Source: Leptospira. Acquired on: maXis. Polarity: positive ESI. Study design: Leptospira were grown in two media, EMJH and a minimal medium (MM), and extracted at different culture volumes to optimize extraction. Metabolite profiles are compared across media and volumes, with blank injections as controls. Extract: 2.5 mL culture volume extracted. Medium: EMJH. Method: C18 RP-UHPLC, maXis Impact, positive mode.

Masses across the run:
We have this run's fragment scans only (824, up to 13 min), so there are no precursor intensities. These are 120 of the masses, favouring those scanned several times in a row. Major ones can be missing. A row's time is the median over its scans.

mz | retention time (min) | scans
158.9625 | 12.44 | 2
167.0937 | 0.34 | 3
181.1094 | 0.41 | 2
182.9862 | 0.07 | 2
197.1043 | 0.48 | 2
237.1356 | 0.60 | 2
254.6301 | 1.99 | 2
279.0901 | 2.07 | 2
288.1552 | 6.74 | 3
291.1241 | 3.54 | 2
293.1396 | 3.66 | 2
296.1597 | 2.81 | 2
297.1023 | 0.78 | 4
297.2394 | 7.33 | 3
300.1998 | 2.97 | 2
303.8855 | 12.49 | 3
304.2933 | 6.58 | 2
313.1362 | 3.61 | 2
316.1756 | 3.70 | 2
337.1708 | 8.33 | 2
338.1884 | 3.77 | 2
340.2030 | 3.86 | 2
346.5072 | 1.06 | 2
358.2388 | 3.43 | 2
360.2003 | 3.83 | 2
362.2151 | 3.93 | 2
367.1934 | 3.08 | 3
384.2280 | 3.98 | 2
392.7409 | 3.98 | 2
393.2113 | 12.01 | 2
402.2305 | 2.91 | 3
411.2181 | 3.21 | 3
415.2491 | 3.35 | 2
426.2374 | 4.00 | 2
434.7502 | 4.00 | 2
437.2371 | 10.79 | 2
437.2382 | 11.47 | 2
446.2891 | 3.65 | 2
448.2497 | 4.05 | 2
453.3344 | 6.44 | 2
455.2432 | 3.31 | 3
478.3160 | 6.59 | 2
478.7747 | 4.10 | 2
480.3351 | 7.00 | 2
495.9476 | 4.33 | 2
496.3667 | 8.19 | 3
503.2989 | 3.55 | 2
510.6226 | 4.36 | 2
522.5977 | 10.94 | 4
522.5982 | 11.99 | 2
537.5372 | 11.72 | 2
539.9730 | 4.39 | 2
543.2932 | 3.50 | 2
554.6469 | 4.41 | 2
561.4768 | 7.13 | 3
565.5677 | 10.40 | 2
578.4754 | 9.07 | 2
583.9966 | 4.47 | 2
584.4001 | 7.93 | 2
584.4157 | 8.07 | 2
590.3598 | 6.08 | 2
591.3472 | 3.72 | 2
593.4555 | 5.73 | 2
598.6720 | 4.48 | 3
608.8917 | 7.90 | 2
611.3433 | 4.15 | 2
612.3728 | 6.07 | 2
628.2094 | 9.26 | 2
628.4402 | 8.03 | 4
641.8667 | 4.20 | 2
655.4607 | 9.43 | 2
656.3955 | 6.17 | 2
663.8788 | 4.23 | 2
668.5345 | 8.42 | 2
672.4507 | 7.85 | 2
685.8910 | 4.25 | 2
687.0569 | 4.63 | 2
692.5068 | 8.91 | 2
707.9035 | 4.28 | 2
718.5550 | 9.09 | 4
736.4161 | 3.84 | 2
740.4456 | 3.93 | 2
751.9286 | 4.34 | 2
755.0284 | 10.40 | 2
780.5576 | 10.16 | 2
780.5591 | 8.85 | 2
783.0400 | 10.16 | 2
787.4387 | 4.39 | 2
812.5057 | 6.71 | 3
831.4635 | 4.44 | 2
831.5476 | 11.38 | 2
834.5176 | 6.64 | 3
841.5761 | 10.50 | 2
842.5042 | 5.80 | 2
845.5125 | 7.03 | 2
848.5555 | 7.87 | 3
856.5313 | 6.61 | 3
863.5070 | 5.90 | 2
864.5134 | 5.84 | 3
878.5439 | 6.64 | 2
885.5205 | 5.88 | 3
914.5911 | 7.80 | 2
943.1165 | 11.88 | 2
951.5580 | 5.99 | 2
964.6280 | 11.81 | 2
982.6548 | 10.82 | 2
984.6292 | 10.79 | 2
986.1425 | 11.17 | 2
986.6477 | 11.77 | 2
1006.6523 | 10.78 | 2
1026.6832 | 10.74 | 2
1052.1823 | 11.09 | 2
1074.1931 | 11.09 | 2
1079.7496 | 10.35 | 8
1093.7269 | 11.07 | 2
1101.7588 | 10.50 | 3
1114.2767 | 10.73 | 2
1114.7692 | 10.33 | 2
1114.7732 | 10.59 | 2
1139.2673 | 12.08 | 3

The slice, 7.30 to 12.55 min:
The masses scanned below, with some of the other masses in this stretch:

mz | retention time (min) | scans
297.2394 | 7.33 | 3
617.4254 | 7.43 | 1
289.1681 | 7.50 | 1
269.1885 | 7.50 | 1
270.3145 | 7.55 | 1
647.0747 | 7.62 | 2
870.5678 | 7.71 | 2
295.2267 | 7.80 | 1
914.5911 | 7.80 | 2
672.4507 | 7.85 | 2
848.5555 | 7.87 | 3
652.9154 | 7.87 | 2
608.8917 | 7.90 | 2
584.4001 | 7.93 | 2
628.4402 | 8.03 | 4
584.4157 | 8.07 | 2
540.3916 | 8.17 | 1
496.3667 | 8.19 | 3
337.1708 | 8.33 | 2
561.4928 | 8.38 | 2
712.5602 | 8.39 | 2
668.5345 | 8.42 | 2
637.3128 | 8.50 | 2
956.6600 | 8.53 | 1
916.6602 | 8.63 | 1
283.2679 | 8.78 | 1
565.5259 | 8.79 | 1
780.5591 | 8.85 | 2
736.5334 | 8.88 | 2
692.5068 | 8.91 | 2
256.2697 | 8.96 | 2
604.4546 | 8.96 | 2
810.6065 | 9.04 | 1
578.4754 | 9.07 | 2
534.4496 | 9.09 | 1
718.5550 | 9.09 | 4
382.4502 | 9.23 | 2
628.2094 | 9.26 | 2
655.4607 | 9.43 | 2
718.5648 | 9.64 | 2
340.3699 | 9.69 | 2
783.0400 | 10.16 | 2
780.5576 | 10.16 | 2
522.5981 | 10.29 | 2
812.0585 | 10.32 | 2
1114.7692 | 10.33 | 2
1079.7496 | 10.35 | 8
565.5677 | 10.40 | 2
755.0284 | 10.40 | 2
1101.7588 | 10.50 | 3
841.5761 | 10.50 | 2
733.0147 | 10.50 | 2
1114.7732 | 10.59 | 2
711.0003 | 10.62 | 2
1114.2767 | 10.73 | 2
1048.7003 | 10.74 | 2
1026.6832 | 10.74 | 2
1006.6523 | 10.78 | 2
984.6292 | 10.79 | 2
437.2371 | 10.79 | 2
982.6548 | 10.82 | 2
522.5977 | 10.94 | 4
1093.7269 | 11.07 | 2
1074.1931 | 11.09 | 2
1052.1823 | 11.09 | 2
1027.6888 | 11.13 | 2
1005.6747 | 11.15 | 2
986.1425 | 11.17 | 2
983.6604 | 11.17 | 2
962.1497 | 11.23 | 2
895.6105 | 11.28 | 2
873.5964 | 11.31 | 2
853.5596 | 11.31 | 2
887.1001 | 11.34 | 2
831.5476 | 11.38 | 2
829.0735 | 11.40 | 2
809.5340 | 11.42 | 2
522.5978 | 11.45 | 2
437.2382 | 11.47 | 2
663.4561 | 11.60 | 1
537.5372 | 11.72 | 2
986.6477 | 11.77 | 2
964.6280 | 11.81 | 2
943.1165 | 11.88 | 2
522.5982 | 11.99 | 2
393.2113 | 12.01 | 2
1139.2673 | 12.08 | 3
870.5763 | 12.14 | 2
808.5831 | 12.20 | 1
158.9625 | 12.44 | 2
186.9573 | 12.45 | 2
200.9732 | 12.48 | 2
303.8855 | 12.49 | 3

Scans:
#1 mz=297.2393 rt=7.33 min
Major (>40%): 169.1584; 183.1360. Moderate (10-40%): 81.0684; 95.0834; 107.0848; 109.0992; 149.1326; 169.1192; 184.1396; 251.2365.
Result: Ion formula probably C18H33O3+. Some main peaks are unassigned, so the spectrum may be mixed.

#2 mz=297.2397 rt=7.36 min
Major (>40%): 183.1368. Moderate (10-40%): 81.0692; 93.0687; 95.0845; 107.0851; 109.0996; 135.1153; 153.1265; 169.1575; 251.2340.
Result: C18H33O3+; most likely C18H32O3 as [M+H]+. No structure assigned.
Assigned peaks:
- 183.1368: C11H19O2+
- 169.1575: C11H21O+
- 153.1265: C10H17O+
- 135.1153: C10H15+
- 109.0996: C8H13+
- 107.0851: C8H11+
- 95.0845: C7H11+
- 93.0687: C7H9+
- 81.0692: C6H9+

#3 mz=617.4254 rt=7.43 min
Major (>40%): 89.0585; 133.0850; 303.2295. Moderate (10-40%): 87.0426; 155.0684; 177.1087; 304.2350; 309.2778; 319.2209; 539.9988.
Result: Tentatively Nonoxynol-9, CCCCCCCCCc1ccc(OCCOCCOCCOCCOCCOCCOCCOCCOCCO)cc1 (C33H60O10, [M+H]+).
Assigned peaks:
- 309.2778: C20H37O2+
- 303.2295: C20H31O2+
- 133.0850: C6H13O3+
- 89.0585: C4H9O2+
- 87.0426: C4H7O2+

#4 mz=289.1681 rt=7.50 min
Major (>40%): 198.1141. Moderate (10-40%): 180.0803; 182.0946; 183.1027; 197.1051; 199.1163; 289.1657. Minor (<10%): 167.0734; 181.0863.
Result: Tentatively DTPD, Cc1ccccc1Nc1ccc(Nc2ccccc2C)cc1 (C20H20N2, [M+H]+). Likely class: Benzene and substituted derivatives.
Assigned peaks:
- 182.0946: C13H12N+
- 180.0803: C13H10N+
Structure candidates for C20H20N2 [M+H]+, most likely first:
- DTPD, Cc1ccccc1Nc1ccc(Nc2ccccc2C)cc1: 68%
- 1-N,4-N-bis(4-methylphenyl)benzene-1,4-diamine, Cc1ccc(Nc2ccc(Nc3ccc(C)cc3)cc2)cc1: 8%
- 1-N,4-N-bis(3-methylphenyl)benzene-1,4-diamine, Cc1cccc(Nc2ccc(Nc3cccc(C)c3)cc2)c1: 3%
- not listed: 21%

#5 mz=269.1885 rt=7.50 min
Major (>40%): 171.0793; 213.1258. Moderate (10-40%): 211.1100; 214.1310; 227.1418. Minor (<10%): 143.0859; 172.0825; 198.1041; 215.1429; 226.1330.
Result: Composition C19H25O+; not identified further.
Assigned peaks:
- 227.1418: C16H19O+
- 215.1429: C15H19O+
- 213.1258: C15H17O+
- 211.1100: C15H15O+
- 171.0793: C12H11O+
- 143.0859: C11H11+

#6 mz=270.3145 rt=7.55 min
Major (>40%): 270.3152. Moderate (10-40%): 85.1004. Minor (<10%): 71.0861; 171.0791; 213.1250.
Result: Composition C18H40N+; not identified further. Likely class: Organonitrogen compounds.
Assigned peaks:
- 270.3152: C18H40N+ (precursor)
- 85.1004: C6H13+
- 71.0861: C5H11+

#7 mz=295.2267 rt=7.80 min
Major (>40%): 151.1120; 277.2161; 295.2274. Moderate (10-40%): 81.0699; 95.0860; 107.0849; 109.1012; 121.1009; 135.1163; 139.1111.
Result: Composition C18H31O3+; not identified further.
Assigned peaks:
- 295.2274: C18H31O3+ (precursor)
- 277.2161: C18H29O2+
- 151.1120: C10H15O+
- 139.1111: C9H15O+
- 135.1163: C10H15+
- 121.1009: C9H13+
- 109.1012: C8H13+
- 107.0849: C8H11+
- 95.0860: C7H11+
- 81.0699: C6H9+
Structure candidates for C18H30O3 [M+H]+, most likely first:
- CCCc1oc(CCCCCCCCC(=O)O)c(C)c1C: 32%
- not listed: 68%

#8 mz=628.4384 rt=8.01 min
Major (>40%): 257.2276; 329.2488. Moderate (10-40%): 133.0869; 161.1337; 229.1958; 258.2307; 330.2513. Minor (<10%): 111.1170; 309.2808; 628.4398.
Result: C34H62NO9+; most likely C34H58O9 as [M+NH4]+. No structure assigned. Likely class: Prenol lipids.
Assigned peaks:
- 628.4398: C34H62NO9+ (precursor)
- 329.2488: C22H33O2+
- 309.2808: C20H37O2+
- 257.2276: C19H29+
- 229.1958: C17H25+
- 161.1337: C12H17+
- 111.1170: C8H15+
Structure candidates for C34H58O9 [M+NH4]+, most likely first:
- CC(C)C1=CC2=CCC3C(C)(C(=O)OCCOCCOCCOCCOCCOCCOCCO)CCCC3(C)C2CC1 (in silico): 17%
- not listed: 83%

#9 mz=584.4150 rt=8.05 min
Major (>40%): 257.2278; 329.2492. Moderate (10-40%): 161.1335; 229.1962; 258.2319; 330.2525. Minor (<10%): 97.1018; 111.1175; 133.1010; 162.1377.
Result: C32H58NO8+; most likely C32H54O8 as [M+NH4]+. No structure assigned.
Assigned peaks:
- 257.2278: C19H29+
- 229.1962: C17H25+
- 161.1335: C12H17+
- 133.1010: C10H13+
- 111.1175: C8H15+
- 97.1018: C7H13+

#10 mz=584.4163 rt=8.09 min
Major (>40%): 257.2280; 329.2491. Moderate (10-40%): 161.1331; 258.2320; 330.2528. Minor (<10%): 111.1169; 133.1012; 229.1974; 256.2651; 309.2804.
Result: C32H58NO8+; most likely C32H54O8 as [M+NH4]+. No structure assigned.
Assigned peaks:
- 257.2280: C19H29+
- 256.2651: C16H34NO+
- 229.1974: C17H25+
- 161.1331: C12H17+
- 133.1012: C10H13+
- 111.1169: C8H15+

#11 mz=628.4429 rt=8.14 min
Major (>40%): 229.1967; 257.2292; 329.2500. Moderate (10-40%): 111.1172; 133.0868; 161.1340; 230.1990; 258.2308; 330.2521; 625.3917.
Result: C34H62NO9+; most likely C34H58O9 as [M+NH4]+. No structure assigned. Likely class: Prenol lipids.
Assigned peaks:
- 329.2500: C22H33O2+
- 257.2292: C19H29+
- 229.1967: C17H25+
- 161.1340: C12H17+
- 111.1172: C8H15+
Structure candidates for C34H58O9 [M+NH4]+, most likely first:
- CC(C)C1=CC2=CCC3C(C)(C(=O)OCCOCCOCCOCCOCCOCCOCCO)CCCC3(C)C2CC1 (in silico): 17%
- not listed: 83%

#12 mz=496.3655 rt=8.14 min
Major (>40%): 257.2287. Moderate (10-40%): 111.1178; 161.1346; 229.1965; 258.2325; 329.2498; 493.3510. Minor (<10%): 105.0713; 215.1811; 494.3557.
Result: C28H50NO6+; most likely C28H46O6 as [M+NH4]+. No structure assigned. Likely class: Prenol lipids.
Assigned peaks:
- 257.2287: C19H29+
- 229.1965: C17H25+
- 215.1811: C16H23+
- 161.1346: C12H17+
- 111.1178: C8H15+
- 105.0713: C8H9+
Structure candidates for C28H46O6 [M+NH4]+, most likely first:
- CC(C)C1=CC2=CCC3C(C)(C(=O)OCCOCCOCCOCCO)CCCC3(C)C2CC1 (in silico): 7%
- C=CC1(C)CCC2C(=CCC3C(C)(C(=O)OCCOCCOCCOCCO)CCCC23C)C1 (in silico): 6%
- not listed: 87%

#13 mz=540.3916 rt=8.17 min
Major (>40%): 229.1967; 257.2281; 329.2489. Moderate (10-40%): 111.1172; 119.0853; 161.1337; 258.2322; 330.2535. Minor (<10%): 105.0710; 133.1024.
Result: Tentatively CC(C)C1=CC2=CCC3C(C)(C(=O)OCCOCCOCCOCCOCCO)CCCC3(C)C2CC1 (C30H50O7, [M+NH4]+). Likely class: Prenol lipids.
Assigned peaks:
- 257.2281: C19H29+
- 229.1967: C17H25+
- 161.1337: C12H17+
- 133.1024: C10H13+
- 119.0853: C9H11+
- 111.1172: C8H15+
- 105.0710: C8H9+
Structure candidates for C30H50O7 [M+NH4]+, most likely first:
- CC(C)C1=CC2=CCC3C(C)(C(=O)OCCOCCOCCOCCOCCO)CCCC3(C)C2CC1: 68%
- not listed: 32%

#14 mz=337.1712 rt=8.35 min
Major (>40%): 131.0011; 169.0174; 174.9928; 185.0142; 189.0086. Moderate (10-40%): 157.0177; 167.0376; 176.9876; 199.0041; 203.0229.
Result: Reads as metal adduct ion.

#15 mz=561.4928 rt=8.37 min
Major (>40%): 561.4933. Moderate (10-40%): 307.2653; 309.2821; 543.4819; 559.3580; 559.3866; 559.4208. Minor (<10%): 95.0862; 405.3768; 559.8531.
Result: Ion formula probably C36H65O4+. Likely class: Fatty Acyls. This scan alone may not settle the call.
Assigned peaks:
- 561.4933: C36H65O4+ (precursor)
- 543.4819: C36H63O3+
- 405.3768: C27H49O2+
- 309.2821: C20H37O2+
- 307.2653: C20H35O2+
- 95.0862: C7H11+

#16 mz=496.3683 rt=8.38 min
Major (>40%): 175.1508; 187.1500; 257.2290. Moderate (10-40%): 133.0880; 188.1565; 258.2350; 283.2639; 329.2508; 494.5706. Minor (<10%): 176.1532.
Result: C28H50NO6+; most likely C28H46O6 as [M+NH4]+. No structure assigned. This scan alone may not settle the call.
Assigned peaks:
- 283.2639: C18H35O2+
- 257.2290: C19H29+
- 187.1500: C14H19+
Structure candidates for C28H46O6 [M+NH4]+, most likely first:
- CC(C)C1=CC2=CCC3C(C)(C(=O)OCCOCCOCCOCCO)CCCC3(C)C2CC1 (in silico): 5%
- C=CC1(C)CCC2C(=CCC3C(C)(C(=O)OCCOCCOCCOCCO)CCCC23C)C1 (in silico): 5%
- not listed: 90%

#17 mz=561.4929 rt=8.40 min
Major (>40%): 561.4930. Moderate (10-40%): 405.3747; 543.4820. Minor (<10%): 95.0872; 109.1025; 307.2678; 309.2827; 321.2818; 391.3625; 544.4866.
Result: Ion formula probably C36H65O4+. Likely class: Fatty Acyls.
Assigned peaks:
- 561.4930: C36H65O4+ (precursor)
- 543.4820: C36H63O3+
- 405.3747: C27H49O2+
- 321.2818: C21H37O2+
- 309.2827: C20H37O2+
- 109.1025: C8H13+
- 95.0872: C7H11+

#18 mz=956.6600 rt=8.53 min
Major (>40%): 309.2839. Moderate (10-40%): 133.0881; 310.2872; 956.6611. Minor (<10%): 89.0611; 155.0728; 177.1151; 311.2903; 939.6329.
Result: Ion formula probably C48H94NO17+. Some main peaks are unassigned, so the spectrum may be mixed.

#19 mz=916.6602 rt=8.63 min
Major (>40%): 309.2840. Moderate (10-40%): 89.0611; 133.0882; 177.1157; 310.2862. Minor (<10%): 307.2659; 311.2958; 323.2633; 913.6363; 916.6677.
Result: Ion formula probably C46H94NO16+. This spectrum alone may not be enough to confirm it. Some main peaks are unassigned, so the spectrum may be mixed.

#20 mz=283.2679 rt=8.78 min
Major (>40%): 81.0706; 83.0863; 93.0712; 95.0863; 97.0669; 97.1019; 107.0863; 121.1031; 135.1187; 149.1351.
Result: C18H35O2+; most likely C18H34O2 as [M+H]+. No structure assigned.
Assigned peaks:
- 135.1187: C10H15+
- 121.1031: C9H13+
- 107.0863: C8H11+
- 97.1019: C7H13+
- 95.0863: C7H11+
- 93.0712: C7H9+
- 83.0863: C6H11+
- 81.0706: C6H9+

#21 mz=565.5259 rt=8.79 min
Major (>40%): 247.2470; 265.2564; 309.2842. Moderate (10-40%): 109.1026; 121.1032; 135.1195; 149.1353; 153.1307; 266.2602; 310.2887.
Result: Elutes with scan 20, and together they fit one molecule, C18H34O2, as [M+H]+ there and [2M+H]+ here. The ion is then C36H69O4+.

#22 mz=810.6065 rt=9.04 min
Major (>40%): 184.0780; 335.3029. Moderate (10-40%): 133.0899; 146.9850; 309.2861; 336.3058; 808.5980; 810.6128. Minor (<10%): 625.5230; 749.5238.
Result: Likely the lipid PC 38:4 (C46H84NO8P, [M+H]+).
Assigned peaks:
- 184.0780: C12H10NO+
- 146.9850: C4H4O4P+

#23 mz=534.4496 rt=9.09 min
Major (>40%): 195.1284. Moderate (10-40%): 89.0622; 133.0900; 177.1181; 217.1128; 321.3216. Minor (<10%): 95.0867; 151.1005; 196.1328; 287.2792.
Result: Ion formula probably C33H60NO4+. Some main peaks are unassigned, so the spectrum may be mixed.

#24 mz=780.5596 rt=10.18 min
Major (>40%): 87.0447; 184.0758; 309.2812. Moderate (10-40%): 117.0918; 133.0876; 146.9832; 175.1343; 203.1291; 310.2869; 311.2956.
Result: Tentatively the lipid PC 36:5 (C44H78NO8P, [M+H]+).
Assigned peaks:
- 311.2956: C20H39O2+
- 309.2812: C20H37O2+
- 203.1291: C10H19O4+
- 175.1343: C9H19O3+
- 146.9832: C4H4O4P+
- 117.0918: C6H13O2+
- 87.0447: C4H7O2+

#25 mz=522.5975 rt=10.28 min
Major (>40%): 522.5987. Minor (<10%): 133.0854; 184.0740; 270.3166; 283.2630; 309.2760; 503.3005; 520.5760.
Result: Ion formula probably C36H76N+.

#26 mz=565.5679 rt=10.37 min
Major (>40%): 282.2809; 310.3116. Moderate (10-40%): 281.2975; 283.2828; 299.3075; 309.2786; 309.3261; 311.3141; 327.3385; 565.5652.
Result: Tentatively N-[2-(hexadecanoylamino)ethyl]octadecanamide, CCCCCCCCCCCCCCCCCC(=O)NCCNC(=O)CCCCCCCCCCCCCCC or a related isomer (C36H72N2O2, [M+H]+). This scan alone may not settle the call.
Assigned peaks:
- 565.5652: C36H73N2O2+ (precursor)
- 327.3385: C20H43N2O+
- 310.3116: C20H40NO+
- 309.3261: C20H41N2+
- 309.2786: C20H37O2+
- 299.3075: C18H39N2O+
- 282.2809: C18H36NO+
- 281.2975: C18H37N2+

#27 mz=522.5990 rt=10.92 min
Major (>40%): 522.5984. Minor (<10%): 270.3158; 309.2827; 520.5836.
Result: Ion formula probably C36H76N+.

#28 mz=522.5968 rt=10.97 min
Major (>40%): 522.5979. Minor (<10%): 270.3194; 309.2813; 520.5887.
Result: Ion formula probably C36H76N+.

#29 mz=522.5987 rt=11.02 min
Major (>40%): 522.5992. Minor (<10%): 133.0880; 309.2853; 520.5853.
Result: Ion formula probably C36H76N+.

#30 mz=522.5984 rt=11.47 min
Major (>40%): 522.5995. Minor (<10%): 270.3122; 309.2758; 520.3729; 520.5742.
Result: Ion formula probably C36H76N+.

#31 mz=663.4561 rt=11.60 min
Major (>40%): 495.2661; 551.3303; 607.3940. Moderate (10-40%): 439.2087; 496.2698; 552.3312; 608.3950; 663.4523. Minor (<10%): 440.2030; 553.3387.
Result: [M+H]+ of C42H63O4P, probably Tris(2,4-di-tert-butylphenyl)phosphate, CC(C)(C)c1ccc(OP(=O)(Oc2ccc(C(C)(C)C)cc2C(C)(C)C)Oc2ccc(C(C)(C)C)cc2C(C)(C)C)c(C(C)(C)C)c1. Likely class: Organic phosphoric acids and derivatives. This scan alone may not settle the call.
Assigned peaks:
- 663.4523: C42H64O4P+ (precursor)
- 607.3940: C38H56O4P+
- 553.3387: C34H50O4P+
- 551.3303: C34H48O4P+
- 495.2661: C30H40O4P+
- 439.2087: C26H32O4P+
Structure candidates for C42H63O4P [M+H]+, most likely first:
- Tris(2,4-di-tert-butylphenyl)phosphate, CC(C)(C)c1ccc(OP(=O)(Oc2ccc(C(C)(C)C)cc2C(C)(C)C)Oc2ccc(C(C)(C)C)cc2C(C)(C)C)c(C(C)(C)C)c1: 72%
- not listed: 28%

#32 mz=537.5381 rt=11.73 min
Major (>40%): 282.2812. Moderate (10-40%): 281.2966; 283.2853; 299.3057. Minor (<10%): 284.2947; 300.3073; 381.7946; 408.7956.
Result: Tentatively N-[2-(hexadecanoylamino)ethyl]hexadecanamide, CCCCCCCCCCCCCCCC(=O)NCCNC(=O)CCCCCCCCCCCCCCC or a related isomer (C34H68N2O2, [M+H]+). Likely class: Fatty Acyls.
Assigned peaks:
- 299.3057: C18H39N2O+
- 284.2947: C18H38NO+
- 282.2812: C18H36NO+
- 281.2966: C18H37N2+

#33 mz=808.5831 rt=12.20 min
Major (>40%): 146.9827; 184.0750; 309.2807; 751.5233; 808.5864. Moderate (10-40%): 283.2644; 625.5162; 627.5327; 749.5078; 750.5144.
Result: Ion formula probably C44H84NNaO8P+. Likely class: Glycerophospholipids.
Assigned peaks:
- 808.5864: C44H84NNaO8P+ (precursor)
- 751.5233: C41H77NaO8P+
- 749.5078: C41H75NaO8P+
- 309.2807: C20H37O2+
- 283.2644: C18H35O2+

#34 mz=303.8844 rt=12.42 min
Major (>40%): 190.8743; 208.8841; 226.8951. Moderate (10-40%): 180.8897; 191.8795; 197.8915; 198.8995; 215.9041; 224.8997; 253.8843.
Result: Reads as inorganic or metal-containing ion. This scan alone may not settle the call.

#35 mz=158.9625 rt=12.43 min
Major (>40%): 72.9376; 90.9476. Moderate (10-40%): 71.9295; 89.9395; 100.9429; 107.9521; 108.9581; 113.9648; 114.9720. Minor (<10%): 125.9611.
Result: Reads as salt cluster ion.

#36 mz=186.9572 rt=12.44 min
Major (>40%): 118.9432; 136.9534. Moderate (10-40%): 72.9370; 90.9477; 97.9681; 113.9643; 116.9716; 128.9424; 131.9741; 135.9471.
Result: Reads as inorganic or metal-containing ion.

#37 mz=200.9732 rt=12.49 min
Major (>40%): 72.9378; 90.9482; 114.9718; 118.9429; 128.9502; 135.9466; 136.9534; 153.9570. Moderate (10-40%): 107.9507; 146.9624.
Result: Reads as inorganic or metal-containing ion.

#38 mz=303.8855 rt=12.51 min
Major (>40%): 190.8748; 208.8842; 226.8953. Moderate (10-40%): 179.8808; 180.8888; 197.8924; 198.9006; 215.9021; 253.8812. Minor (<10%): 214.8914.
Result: Reads as inorganic or metal-containing ion.

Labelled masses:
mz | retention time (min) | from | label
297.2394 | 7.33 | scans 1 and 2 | probably C18H32O3 [M+H]+
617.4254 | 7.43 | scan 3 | tentatively Nonoxynol-9, C33H60O10 [M+H]+, usually a lab contaminant
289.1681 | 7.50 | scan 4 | tentatively DTPD, C20H20N2 [M+H]+, usually a lab contaminant
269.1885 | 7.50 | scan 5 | C19H25O+
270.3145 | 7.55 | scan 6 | C18H40N+
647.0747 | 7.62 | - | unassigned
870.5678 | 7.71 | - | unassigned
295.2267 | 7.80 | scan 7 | C18H31O3+
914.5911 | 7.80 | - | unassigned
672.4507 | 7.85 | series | probably an ethoxylated polymer, in a series 44.026 Da apart in neutral mass
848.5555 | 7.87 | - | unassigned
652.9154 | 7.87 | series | probably an ethoxylated polymer, in a series 44.026 Da apart in neutral mass
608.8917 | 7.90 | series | probably an ethoxylated polymer, in a series 44.026 Da apart in neutral mass
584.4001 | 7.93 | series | probably an ethoxylated polymer, in a series 44.026 Da apart in neutral mass
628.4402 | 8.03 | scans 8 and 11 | probably C34H58O9 [M+NH4]+
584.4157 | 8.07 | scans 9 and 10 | probably C32H54O8 [M+NH4]+
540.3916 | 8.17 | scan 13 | tentatively CC(C)C1=CC2=CCC3C(C)(C(=O)OCCOCCOCCOCCOCCO)CCCC3(C)C2CC1, C30H50O7 [M+NH4]+, usually a lab contaminant
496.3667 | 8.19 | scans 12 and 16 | probably C28H46O6 [M+NH4]+
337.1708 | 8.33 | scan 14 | probably a metal adduct ion
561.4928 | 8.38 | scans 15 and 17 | tentatively C36H65O4+
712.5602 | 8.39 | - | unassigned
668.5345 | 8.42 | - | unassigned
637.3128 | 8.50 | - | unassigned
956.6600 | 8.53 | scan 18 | tentatively C48H94NO17+ (the spectrum may be mixed)
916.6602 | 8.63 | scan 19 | tentatively C46H94NO16+ (the spectrum may be mixed)
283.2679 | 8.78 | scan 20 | probably C18H34O2 [M+H]+
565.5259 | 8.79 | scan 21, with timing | probably [2M+H]+ of the molecule that gives 283.2679 (C18H34O2)
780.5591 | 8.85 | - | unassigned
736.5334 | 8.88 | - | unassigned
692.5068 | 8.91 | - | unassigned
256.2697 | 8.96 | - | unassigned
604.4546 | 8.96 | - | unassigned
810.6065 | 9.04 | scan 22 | likely PC 38:4, C46H84NO8P [M+H]+
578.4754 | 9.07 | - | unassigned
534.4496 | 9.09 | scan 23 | tentatively C33H60NO4+ (the spectrum may be mixed)
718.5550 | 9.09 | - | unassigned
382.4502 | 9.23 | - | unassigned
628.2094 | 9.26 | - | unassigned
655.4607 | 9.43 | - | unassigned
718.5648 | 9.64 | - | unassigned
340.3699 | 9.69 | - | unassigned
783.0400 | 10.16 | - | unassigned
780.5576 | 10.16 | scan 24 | tentatively PC 36:5, C44H78NO8P [M+H]+
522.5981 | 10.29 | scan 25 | tentatively C36H76N+
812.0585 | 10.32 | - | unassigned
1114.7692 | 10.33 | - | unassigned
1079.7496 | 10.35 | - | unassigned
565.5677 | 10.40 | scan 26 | tentatively N-[2-(hexadecanoylamino)ethyl]octadecanamide or an isomer, C36H72N2O2 [M+H]+, usually a lab contaminant
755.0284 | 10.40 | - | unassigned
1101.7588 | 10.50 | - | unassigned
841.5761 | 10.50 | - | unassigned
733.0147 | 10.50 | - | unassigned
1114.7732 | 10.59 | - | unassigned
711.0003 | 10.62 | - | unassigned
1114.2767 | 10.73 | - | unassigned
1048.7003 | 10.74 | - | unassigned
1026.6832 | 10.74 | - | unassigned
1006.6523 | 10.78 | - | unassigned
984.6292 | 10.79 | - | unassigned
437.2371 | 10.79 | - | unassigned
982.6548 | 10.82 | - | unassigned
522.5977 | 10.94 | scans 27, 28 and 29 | tentatively C36H76N+
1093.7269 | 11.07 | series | probably an ethoxylated polymer, in a series 44.026 Da apart in neutral mass
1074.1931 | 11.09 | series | probably an ethoxylated polymer, in a series 44.026 Da apart in neutral mass
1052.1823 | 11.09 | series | probably an ethoxylated polymer, in a series 44.026 Da apart in neutral mass
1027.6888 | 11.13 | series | probably an ethoxylated polymer, in a series 44.026 Da apart in neutral mass
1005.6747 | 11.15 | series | probably an ethoxylated polymer, in a series 44.026 Da apart in neutral mass
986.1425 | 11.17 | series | probably an ethoxylated polymer, in a series 44.026 Da apart in neutral mass
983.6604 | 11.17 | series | probably an ethoxylated polymer, in a series 44.026 Da apart in neutral mass
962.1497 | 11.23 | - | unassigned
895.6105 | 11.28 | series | probably an ethoxylated polymer, in a series 44.026 Da apart in neutral mass
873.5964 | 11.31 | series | probably an ethoxylated polymer, in a series 44.026 Da apart in neutral mass
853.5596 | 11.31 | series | probably an ethoxylated polymer, in a series 44.026 Da apart in neutral mass
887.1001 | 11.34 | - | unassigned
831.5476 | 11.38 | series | probably an ethoxylated polymer, in a series 44.026 Da apart in neutral mass
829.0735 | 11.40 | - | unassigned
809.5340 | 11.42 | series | probably an ethoxylated polymer, in a series 44.026 Da apart in neutral mass
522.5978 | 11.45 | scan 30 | tentatively C36H76N+
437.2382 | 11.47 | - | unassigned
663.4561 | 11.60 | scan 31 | likely Tris(2,4-di-tert-butylphenyl)phosphate, C42H63O4P [M+H]+, usually a lab contaminant
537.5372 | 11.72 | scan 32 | tentatively N-[2-(hexadecanoylamino)ethyl]hexadecanamide or an isomer, C34H68N2O2 [M+H]+, usually a lab contaminant
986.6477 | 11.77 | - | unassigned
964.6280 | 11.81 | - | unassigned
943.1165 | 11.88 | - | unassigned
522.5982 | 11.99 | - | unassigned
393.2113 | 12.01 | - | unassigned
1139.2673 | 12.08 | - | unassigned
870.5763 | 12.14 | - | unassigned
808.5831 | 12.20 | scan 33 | tentatively C44H84NNaO8P+
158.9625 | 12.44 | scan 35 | probably a salt cluster ion
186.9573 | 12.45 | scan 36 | probably an inorganic or metal-containing ion
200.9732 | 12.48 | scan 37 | probably an inorganic or metal-containing ion
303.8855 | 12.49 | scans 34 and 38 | probably an inorganic or metal-containing ion

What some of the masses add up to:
- At 8.78 min, 2 masses probably come from one molecule, C18H34O2: 283.2679 [M+H]+ and 565.5259 [2M+H]+.